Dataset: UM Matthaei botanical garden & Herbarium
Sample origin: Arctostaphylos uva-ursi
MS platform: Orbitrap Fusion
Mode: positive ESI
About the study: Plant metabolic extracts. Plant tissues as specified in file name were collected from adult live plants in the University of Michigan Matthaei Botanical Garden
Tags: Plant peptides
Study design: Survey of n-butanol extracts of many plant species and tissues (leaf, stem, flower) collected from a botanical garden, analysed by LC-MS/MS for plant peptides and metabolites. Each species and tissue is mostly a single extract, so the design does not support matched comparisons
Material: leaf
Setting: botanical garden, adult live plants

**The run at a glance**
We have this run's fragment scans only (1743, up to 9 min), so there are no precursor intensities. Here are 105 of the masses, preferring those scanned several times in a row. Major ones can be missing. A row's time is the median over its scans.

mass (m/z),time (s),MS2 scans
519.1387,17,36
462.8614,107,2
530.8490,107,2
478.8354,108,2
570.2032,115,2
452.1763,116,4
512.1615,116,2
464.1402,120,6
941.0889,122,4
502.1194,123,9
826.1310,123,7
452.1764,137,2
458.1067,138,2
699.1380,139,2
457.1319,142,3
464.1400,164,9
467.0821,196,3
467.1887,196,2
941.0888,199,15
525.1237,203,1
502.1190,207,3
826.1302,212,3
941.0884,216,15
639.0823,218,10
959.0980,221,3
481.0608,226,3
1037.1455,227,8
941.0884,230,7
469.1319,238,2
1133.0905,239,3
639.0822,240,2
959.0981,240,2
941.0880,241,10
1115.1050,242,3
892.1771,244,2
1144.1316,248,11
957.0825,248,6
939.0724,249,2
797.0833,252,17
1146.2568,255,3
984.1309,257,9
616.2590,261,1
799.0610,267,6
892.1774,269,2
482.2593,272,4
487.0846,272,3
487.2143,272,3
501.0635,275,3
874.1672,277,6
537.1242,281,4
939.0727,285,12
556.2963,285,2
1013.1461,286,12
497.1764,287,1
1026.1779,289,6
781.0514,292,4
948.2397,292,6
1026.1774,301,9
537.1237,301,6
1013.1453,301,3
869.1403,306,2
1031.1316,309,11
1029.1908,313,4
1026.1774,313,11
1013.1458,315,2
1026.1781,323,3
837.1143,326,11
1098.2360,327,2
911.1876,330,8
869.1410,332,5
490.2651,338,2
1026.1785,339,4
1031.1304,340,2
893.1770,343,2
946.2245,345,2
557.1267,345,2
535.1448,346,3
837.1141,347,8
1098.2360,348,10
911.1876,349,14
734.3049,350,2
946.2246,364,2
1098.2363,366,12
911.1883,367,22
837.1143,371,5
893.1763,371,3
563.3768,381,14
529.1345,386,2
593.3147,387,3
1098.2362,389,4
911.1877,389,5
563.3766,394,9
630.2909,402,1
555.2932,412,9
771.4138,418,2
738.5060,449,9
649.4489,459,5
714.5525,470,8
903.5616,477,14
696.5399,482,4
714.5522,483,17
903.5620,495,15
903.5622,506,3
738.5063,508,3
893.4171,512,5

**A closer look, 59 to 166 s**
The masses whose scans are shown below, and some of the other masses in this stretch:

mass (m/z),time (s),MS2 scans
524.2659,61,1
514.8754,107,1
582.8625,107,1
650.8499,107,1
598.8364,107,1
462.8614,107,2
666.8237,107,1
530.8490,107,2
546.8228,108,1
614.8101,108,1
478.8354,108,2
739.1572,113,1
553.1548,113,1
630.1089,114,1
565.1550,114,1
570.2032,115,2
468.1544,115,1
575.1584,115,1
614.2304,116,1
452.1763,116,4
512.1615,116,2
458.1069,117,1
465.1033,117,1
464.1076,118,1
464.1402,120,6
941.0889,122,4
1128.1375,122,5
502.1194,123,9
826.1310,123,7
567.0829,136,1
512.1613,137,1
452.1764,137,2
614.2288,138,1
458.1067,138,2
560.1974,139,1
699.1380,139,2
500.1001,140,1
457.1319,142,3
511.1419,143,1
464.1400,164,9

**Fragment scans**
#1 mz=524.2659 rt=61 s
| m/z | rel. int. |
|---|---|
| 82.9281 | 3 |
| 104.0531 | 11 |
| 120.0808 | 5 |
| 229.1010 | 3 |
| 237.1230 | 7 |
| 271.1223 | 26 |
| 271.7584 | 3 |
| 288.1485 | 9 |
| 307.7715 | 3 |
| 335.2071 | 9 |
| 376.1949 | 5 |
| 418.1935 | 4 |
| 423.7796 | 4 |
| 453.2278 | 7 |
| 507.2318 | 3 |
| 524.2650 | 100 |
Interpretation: [M+H]+ of C23H37N7O5S; a weak lead is Met-Arg-Phe-Ala acetate salt, CSCCC(N)C(=O)NC(CCCN=C(N)N)C(=O)NC(Cc1ccccc1)C(=O)NC(C)C(=O)O or something close to it. Class: Polypeptides.
Ranked candidates for C23H37N7O5S [M+H]+: Met-Arg-Phe-Ala acetate salt, CSCCC(N)C(=O)NC(CCCN=C(N)N)C(=O)NC(Cc1ccccc1)C(=O)NC(C)C(=O)O (24%) | none of these (76%)
Fragment ions: 524.2650 C23H38N7O5S+ (precursor) | 453.2278 C20H33N6O4S+ | 335.2071 C17H27N4O3+ | 237.1230 C12H17N2O3+ | 120.0808 C8H10N+ | 104.0531 C4H10NS+

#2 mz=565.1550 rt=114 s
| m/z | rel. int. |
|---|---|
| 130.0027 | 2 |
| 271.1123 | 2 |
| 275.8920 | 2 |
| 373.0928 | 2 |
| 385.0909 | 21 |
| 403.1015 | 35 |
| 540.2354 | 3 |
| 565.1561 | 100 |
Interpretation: Ion formula probably C26H29O14+.
Ranked candidates for C26H28O14 [M+H]+: O=c1cc(-c2ccc(O)cc2)oc2cc(O)c(C3OCC(O)C(O)C3OC3OC(CO)C(O)C(O)C3O)c(O)c12 (20%) | none of these (80%)
Fragment ions: 565.1561 C26H29O14+ (precursor) | 403.1015 C20H19O9+ | 385.0909 C20H17O8+ | 373.0928 C19H17O8+ | 271.1123 C20H15O+

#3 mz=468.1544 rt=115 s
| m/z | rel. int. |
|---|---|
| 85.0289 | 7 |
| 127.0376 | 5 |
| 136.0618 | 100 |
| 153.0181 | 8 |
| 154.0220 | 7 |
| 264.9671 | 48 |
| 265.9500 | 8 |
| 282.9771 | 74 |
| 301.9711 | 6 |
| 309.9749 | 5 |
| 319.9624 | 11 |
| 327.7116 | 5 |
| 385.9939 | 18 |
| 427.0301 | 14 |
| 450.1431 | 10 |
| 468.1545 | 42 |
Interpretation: Fragments with one fitting formula: 85.0289 C4H5O2+.

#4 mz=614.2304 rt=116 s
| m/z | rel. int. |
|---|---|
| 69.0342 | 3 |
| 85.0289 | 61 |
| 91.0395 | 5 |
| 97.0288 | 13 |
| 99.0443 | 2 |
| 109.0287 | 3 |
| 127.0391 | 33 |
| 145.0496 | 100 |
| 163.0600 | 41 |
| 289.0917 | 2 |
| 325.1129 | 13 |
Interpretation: [M+NH4]+ of C24H36O17; a weak lead is OCC1OC(OC2C(CO)OC(OC3C(CO)OC(Oc4ccc(O)cc4)C(O)C3O)C(O)C2O)C(O)C(O)C1O or something close to it.
Ranked candidates for C24H36O17 [M+NH4]+: OCC1OC(OC2C(CO)OC(OC3C(CO)OC(Oc4ccc(O)cc4)C(O)C3O)C(O)C2O)C(O)C(O)C1O (10%) | OCC1OC(OCC2OC(OCC3OC(Oc4ccc(O)cc4)C(O)C(O)C3O)C(O)C(O)C2O)C(O)C(O)C1O (3%) | none of these (87%)
Fragment ions: 325.1129 C12H21O10+ | 163.0600 C6H11O5+ | 145.0496 C6H9O4+ | 97.0288 C5H5O2+ | 91.0395 C3H7O3+ | 85.0289 C4H5O2+

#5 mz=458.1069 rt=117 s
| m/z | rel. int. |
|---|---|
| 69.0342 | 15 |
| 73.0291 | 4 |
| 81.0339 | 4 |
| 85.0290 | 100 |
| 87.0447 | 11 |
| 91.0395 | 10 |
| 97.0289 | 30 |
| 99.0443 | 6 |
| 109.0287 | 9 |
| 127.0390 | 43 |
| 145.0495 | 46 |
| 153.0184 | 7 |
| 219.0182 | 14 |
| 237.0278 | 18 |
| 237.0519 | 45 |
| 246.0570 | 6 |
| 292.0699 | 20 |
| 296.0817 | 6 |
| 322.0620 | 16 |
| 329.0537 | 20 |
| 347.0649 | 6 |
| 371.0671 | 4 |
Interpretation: Fragments with one fitting formula: 109.0287 C6H5O2+, 99.0443 C5H7O2+, 97.0289 C5H5O2+, 91.0395 C3H7O3+, 87.0447 C4H7O2+, 85.0290 C4H5O2+, 69.0342 C4H5O+.

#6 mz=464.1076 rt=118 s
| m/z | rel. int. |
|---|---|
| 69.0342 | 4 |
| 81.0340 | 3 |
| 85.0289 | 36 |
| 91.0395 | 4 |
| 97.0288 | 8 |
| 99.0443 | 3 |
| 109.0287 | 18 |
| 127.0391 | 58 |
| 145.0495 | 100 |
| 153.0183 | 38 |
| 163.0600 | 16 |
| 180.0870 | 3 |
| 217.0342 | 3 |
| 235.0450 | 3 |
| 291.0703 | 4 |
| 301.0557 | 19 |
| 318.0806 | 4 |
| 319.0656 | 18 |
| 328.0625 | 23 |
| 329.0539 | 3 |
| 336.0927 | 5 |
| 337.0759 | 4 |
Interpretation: Fragments with one fitting formula: 109.0287 C6H5O2+, 97.0288 C5H5O2+, 85.0289 C4H5O2+.

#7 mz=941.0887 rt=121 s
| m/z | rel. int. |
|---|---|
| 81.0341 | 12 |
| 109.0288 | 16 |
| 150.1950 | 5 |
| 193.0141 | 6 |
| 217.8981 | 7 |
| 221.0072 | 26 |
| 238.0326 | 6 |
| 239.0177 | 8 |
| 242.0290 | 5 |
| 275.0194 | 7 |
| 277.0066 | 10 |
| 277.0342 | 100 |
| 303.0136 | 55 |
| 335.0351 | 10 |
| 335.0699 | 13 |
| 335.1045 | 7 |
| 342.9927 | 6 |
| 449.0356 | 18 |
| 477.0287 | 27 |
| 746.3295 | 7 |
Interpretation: Ion formula probably C40H29O27+. Class: Tannins.
Fragment ions: 477.0287 C20H13O14+ | 449.0356 C19H13O13+ | 342.9927 C12H7O12+ | 277.0342 C13H9O7+ | 275.0194 C13H7O7+ | 239.0177 C10H7O7+ | 193.0141 C9H5O5+ | 109.0288 C6H5O2+ | 81.0341 C5H5O+

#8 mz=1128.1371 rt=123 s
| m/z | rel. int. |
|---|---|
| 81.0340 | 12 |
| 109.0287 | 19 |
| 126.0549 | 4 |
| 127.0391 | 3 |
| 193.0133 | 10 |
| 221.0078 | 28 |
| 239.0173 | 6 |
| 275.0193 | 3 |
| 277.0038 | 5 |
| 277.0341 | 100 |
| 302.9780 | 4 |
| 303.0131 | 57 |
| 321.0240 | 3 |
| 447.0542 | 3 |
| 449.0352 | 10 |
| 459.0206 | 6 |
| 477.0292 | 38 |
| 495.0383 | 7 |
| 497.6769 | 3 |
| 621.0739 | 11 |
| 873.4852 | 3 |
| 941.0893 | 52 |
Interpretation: Fragments with one fitting formula: 109.0287 C6H5O2+, 81.0340 C5H5O+.

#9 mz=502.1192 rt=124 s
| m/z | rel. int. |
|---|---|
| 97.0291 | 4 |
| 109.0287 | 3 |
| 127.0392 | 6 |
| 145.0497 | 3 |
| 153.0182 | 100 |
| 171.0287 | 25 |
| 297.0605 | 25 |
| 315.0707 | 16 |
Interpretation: Neutral formula C20H20O14 ([M+NH4]+); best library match [3,4,5-trihydroxy-6-(3,4,5-trihydroxybenzoyl)oxyoxan-2-yl]methyl 3,4,5-trihydroxybenzoate, SMILES O=C(OCC1OC(OC(=O)c2cc(O)c(O)c(O)c2)C(O)C(O)C1O)c1cc(O)c(O)c(O)c1. No standard was run, so an isomer is possible. (Tannins).
Fragment ions: 315.0707 C13H15O9+ | 297.0605 C13H13O8+ | 171.0287 C7H7O5+ | 153.0182 C7H5O4+ | 145.0497 C6H9O4+ | 109.0287 C6H5O2+ | 97.0291 C5H5O2+

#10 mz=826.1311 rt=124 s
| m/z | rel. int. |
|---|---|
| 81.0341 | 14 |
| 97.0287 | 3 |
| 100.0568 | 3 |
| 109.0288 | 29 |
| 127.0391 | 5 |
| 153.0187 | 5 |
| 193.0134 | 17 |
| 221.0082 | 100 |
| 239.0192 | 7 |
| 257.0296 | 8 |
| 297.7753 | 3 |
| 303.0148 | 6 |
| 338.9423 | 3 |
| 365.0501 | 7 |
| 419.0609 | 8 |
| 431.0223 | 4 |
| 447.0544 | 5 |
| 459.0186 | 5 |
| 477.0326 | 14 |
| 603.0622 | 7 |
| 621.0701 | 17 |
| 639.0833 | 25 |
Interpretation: Likely formula C33H28O24 ([M+NH4]+, ion C33H32NO24+). Class: Tannins.
Fragment ions: 639.0833 C26H23O19+ | 621.0701 C26H21O18+ | 603.0622 C26H19O17+ | 459.0186 C20H11O13+ | 447.0544 C20H15O12+ | 419.0609 C19H15O11+ | 365.0501 C16H13O10+ | 257.0296 C10H9O8+ | 239.0192 C10H7O7+ | 193.0134 C9H5O5+ | 153.0187 C7H5O4+ | 109.0288 C6H5O2+ | 81.0341 C5H5O+

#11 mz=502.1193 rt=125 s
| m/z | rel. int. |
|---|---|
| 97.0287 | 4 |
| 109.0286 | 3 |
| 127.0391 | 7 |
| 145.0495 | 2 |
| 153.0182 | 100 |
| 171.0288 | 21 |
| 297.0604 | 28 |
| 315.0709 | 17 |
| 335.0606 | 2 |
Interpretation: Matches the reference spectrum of [3,4,5-trihydroxy-6-(3,4,5-trihydroxybenzoyl)oxyoxan-2-yl]methyl 3,4,5-trihydroxybenzoate. Formula C20H20O14, ion [M+NH4]+, structure C(OC(=O)c1cc(O)c(O)c(O)c1)C1OC(OC(=O)c2cc(O)c(O)c(O)c2)C(O)C(O)C1O. Isomers are not excluded. (Phenylpropanoids and polyketides > Tannins).
Fragment ions: 315.0709 C13H15O9+ | 297.0604 C13H13O8+ | 171.0288 C7H7O5+ | 153.0182 C7H5O4+ | 145.0495 C6H9O4+ | 109.0286 C6H5O2+ | 97.0287 C5H5O2+

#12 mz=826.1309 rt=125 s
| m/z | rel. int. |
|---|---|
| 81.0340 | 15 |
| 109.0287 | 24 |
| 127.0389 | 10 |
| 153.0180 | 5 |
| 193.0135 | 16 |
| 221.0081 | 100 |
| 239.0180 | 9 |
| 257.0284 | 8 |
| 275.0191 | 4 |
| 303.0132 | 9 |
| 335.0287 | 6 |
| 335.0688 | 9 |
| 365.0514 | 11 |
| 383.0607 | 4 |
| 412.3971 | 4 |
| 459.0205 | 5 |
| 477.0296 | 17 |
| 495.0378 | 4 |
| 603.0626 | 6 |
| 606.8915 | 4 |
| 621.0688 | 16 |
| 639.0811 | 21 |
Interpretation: Likely formula C33H28O24 ([M+NH4]+, ion C33H32NO24+). Class: Tannins.
Fragment ions: 639.0811 C26H23O19+ | 621.0688 C18H23NO23+• | 603.0626 C26H19O17+ | 477.0296 C20H13O14+ | 459.0205 C20H11O13+ | 383.0607 C16H15O11+ | 365.0514 C16H13O10+ | 275.0191 C13H7O7+ | 257.0284 C10H9O8+ | 239.0180 C10H7O7+ | 193.0135 C9H5O5+ | 153.0180 C7H5O4+ | 109.0287 C6H5O2+ | 81.0340 C5H5O+

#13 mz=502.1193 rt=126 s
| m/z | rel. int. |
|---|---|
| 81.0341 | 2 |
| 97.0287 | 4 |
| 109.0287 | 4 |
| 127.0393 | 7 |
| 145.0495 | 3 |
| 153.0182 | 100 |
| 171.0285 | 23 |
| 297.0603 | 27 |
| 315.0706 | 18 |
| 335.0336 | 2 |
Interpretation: Putatively [3,4,5-trihydroxy-6-(3,4,5-trihydroxybenzoyl)oxyoxan-2-yl]methyl 3,4,5-trihydroxybenzoate (C20H20O14, [M+NH4]+): Oc1c(O)cc(C(=O)OC2OC(COC(=O)c3cc(O)c(O)c(O)c3)C(O)C(O)C2O)cc1O Stereochemistry is not determined. Compound class: Phenylpropanoids and polyketides / Tannins.
Fragment ions: 315.0706 C13H15O9+ | 297.0603 C13H13O8+ | 171.0285 C7H7O5+ | 153.0182 C7H5O4+ | 145.0495 C6H9O4+ | 109.0287 C6H5O2+ | 97.0287 C5H5O2+ | 81.0341 C5H5O+

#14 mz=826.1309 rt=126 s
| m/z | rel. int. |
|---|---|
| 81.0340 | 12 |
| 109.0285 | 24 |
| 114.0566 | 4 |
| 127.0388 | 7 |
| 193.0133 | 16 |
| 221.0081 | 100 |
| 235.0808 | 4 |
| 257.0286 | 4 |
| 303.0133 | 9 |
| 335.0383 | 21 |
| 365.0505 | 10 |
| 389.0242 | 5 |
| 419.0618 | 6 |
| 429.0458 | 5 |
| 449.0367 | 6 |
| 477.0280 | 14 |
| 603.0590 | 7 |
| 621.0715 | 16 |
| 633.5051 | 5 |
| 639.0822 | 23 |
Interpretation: Ion formula C33H32NO24+; adduct and structure open. Class: Tannins.
Fragment ions: 639.0822 C26H23O19+ | 621.0715 C26H21O18+ | 477.0280 C20H13O14+ | 449.0367 C19H13O13+ | 429.0458 C20H13O11+ | 419.0618 C19H15O11+ | 365.0505 C16H13O10+ | 257.0286 C10H9O8+ | 235.0808 C9H15O7+ | 193.0133 C9H5O5+ | 109.0285 C6H5O2+ | 81.0340 C5H5O+

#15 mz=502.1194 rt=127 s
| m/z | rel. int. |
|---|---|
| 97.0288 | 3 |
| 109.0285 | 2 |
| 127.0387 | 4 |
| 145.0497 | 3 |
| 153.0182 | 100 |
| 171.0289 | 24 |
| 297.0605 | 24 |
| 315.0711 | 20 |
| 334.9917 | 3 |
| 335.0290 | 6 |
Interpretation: [M+NH4]+ of [3,4,5-trihydroxy-6-(3,4,5-trihydroxybenzoyl)oxyoxan-2-yl]methyl 3,4,5-trihydroxybenzoate (C20H20O14); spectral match. O=C(OCC1OC(OC(=O)c2cc(O)c(O)c(O)c2)C(O)C(O)C1O)c1cc(O)c(O)c(O)c1 Regioisomers cannot be ruled out by MS2. Class: Tannins.
Fragment ions: 315.0711 C13H15O9+ | 297.0605 C13H13O8+ | 171.0289 C7H7O5+ | 153.0182 C7H5O4+ | 145.0497 C6H9O4+ | 97.0288 C5H5O2+

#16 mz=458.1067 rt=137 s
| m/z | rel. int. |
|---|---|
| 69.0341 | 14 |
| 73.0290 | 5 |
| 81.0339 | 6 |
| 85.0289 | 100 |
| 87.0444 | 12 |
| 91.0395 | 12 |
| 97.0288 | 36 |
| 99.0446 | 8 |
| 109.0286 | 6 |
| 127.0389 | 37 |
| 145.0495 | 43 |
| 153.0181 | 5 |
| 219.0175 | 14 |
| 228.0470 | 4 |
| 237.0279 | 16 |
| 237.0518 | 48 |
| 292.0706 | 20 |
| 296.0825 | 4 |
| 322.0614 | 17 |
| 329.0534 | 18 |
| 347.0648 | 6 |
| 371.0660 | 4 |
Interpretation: Fragments with one fitting formula: 109.0286 C6H5O2+, 99.0446 C5H7O2+, 97.0288 C5H5O2+, 91.0395 C3H7O3+, 87.0444 C4H7O2+, 85.0289 C4H5O2+, 81.0339 C5H5O+, 69.0341 C4H5O+.

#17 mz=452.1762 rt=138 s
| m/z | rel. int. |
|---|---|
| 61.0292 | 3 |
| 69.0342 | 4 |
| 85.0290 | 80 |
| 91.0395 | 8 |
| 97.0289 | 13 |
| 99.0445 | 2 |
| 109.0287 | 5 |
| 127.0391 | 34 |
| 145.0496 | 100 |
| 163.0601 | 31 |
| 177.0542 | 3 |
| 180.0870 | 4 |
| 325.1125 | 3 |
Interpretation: Likely formula C18H26O12 ([M+NH4]+, ion C18H30NO12+). Class: Organooxygen compounds.
Ranked candidates for C18H26O12 [M+NH4]+: OCC1OC(OCC2OC(Oc3ccc(O)cc3)C(O)C(O)C2O)C(O)C(O)C1O (7%) | OCC1OC(OC2C(Oc3ccc(O)cc3)OC(CO)C(O)C2O)C(O)C(O)C1O (5%) | none of these (88%)
Fragment ions: 163.0601 C6H11O5+ | 145.0496 C6H9O4+ | 109.0287 C6H5O2+ | 97.0289 C5H5O2+ | 91.0395 C3H7O3+ | 85.0290 C4H5O2+

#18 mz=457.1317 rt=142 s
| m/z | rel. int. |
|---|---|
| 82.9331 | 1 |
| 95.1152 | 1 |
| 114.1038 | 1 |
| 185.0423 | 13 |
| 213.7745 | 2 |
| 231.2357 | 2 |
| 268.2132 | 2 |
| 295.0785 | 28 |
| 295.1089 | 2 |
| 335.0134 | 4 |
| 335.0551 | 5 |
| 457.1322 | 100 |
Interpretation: Appears at about the same time as scan 17, and the two masses fit one molecule, C18H26O12, as [M+NH4]+ there and [M+Na]+ here. From this scan alone: Ion formula probably C20H25O12+. A better scan would help confirm this.

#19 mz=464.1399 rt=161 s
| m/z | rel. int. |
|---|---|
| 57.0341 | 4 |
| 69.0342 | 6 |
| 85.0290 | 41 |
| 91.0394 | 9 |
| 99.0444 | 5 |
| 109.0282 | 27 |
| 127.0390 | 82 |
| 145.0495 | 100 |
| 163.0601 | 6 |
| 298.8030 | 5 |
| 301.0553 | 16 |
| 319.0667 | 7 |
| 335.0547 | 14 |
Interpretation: Ion formula C18H26NO13+; adduct and structure open.
Fragment ions: 319.0667 C12H15O10+ | 301.0553 C12H13O9+ | 163.0601 C6H11O5+ | 145.0495 C6H9O4+ | 109.0282 C6H5O2+ | 99.0444 C5H7O2+ | 91.0394 C3H7O3+ | 85.0290 C4H5O2+ | 69.0342 C4H5O+

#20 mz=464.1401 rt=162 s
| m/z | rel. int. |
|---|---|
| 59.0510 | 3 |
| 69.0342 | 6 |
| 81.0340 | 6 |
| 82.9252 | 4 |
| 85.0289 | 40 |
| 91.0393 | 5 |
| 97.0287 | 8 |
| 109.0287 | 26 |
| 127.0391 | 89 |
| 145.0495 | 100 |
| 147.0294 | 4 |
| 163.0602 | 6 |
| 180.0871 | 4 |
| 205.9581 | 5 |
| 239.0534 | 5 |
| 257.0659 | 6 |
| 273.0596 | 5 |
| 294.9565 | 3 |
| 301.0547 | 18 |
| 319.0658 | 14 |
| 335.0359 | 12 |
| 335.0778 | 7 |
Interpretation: Ion formula C18H26NO13+; adduct and structure open.
Fragment ions: 335.0778 C16H15O8+ | 319.0658 C12H15O10+ | 301.0547 C12H13O9+ | 273.0596 C11H13O8+ | 257.0659 C11H13O7+ | 180.0871 C6H14NO5+ | 163.0602 C6H11O5+ | 145.0495 C6H9O4+ | 109.0287 C6H5O2+ | 97.0287 C5H5O2+ | 91.0393 C3H7O3+ | 85.0289 C4H5O2+ | 81.0340 C5H5O+ | 69.0342 C4H5O+

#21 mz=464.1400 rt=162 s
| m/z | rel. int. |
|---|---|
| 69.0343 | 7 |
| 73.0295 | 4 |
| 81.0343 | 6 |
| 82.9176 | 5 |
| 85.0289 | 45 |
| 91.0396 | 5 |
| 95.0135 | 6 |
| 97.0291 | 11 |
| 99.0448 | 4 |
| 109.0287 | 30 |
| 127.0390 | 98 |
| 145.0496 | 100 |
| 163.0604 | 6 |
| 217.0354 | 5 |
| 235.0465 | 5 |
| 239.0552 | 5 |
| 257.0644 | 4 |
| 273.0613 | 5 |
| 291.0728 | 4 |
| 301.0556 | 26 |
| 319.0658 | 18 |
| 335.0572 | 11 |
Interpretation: Ion formula C18H26NO13+; adduct and structure open.
Fragment ions: 319.0658 C12H15O10+ | 301.0556 C12H13O9+ | 273.0613 C11H13O8+ | 239.0552 C11H11O6+ | 217.0354 C8H9O7+ | 163.0604 C6H11O5+ | 145.0496 C6H9O4+ | 109.0287 C6H5O2+ | 97.0291 C5H5O2+ | 95.0135 C5H3O2+ | 91.0396 C3H7O3+ | 85.0289 C4H5O2+ | 81.0343 C5H5O+ | 73.0295 C3H5O2+ | 69.0343 C4H5O+

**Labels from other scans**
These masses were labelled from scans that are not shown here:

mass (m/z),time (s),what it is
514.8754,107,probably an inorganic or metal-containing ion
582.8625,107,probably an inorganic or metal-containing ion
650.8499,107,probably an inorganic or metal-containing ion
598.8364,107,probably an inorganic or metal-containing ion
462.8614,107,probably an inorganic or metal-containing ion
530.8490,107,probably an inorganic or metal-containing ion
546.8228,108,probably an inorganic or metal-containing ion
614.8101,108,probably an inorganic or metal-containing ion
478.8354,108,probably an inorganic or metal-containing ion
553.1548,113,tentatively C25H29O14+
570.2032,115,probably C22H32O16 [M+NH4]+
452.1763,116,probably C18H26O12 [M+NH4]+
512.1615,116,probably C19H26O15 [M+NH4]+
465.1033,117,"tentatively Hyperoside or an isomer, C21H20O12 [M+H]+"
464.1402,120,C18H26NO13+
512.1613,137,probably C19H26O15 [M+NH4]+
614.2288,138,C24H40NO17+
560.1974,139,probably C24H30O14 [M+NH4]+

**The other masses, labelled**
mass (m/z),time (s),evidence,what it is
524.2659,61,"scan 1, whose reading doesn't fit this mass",unknown
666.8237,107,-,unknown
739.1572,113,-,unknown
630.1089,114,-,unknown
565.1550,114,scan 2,tentatively C26H29O14+
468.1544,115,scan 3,unknown
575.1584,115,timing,probably [M+Na]+ of the molecule that gives 570.2032 (C22H32O16)
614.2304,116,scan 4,"tentatively OCC1OC(OC2C(CO)OC(OC3C(CO)OC(Oc4ccc(O)cc4)C(O)C3O)C(O)C2O)C(O)C(O)C1O or an isomer, C24H36O17 [M+NH4]+"
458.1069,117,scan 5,unknown
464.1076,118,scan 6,unknown
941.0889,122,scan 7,tentatively C40H29O27+
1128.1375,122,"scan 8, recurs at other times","unknown (perhaps background, or a peak's tail)"
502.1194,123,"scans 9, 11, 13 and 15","putatively [3,4,5-trihydroxy-6-(3,4,5-trihydroxybenzoyl)oxyoxan-2-yl]methyl 3,4,5-trihydroxybenzoate or an isomer, C20H20O14 [M+NH4]+"
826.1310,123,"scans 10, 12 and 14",probably C33H28O24 [M+NH4]+
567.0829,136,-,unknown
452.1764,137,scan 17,probably C18H26O12 [M+NH4]+
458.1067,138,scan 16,unknown
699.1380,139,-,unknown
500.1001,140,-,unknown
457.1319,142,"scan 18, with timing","tentatively C20H25O12+, though it may just be [M+Na]+ of the molecule that gives 452.1764 (C18H26O12)"
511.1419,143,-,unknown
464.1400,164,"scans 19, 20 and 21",C18H26NO13+

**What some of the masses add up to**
- At 115 s, 2 masses probably come from one molecule, C22H32O16: 570.2032 [M+NH4]+ and 575.1584 [M+Na]+.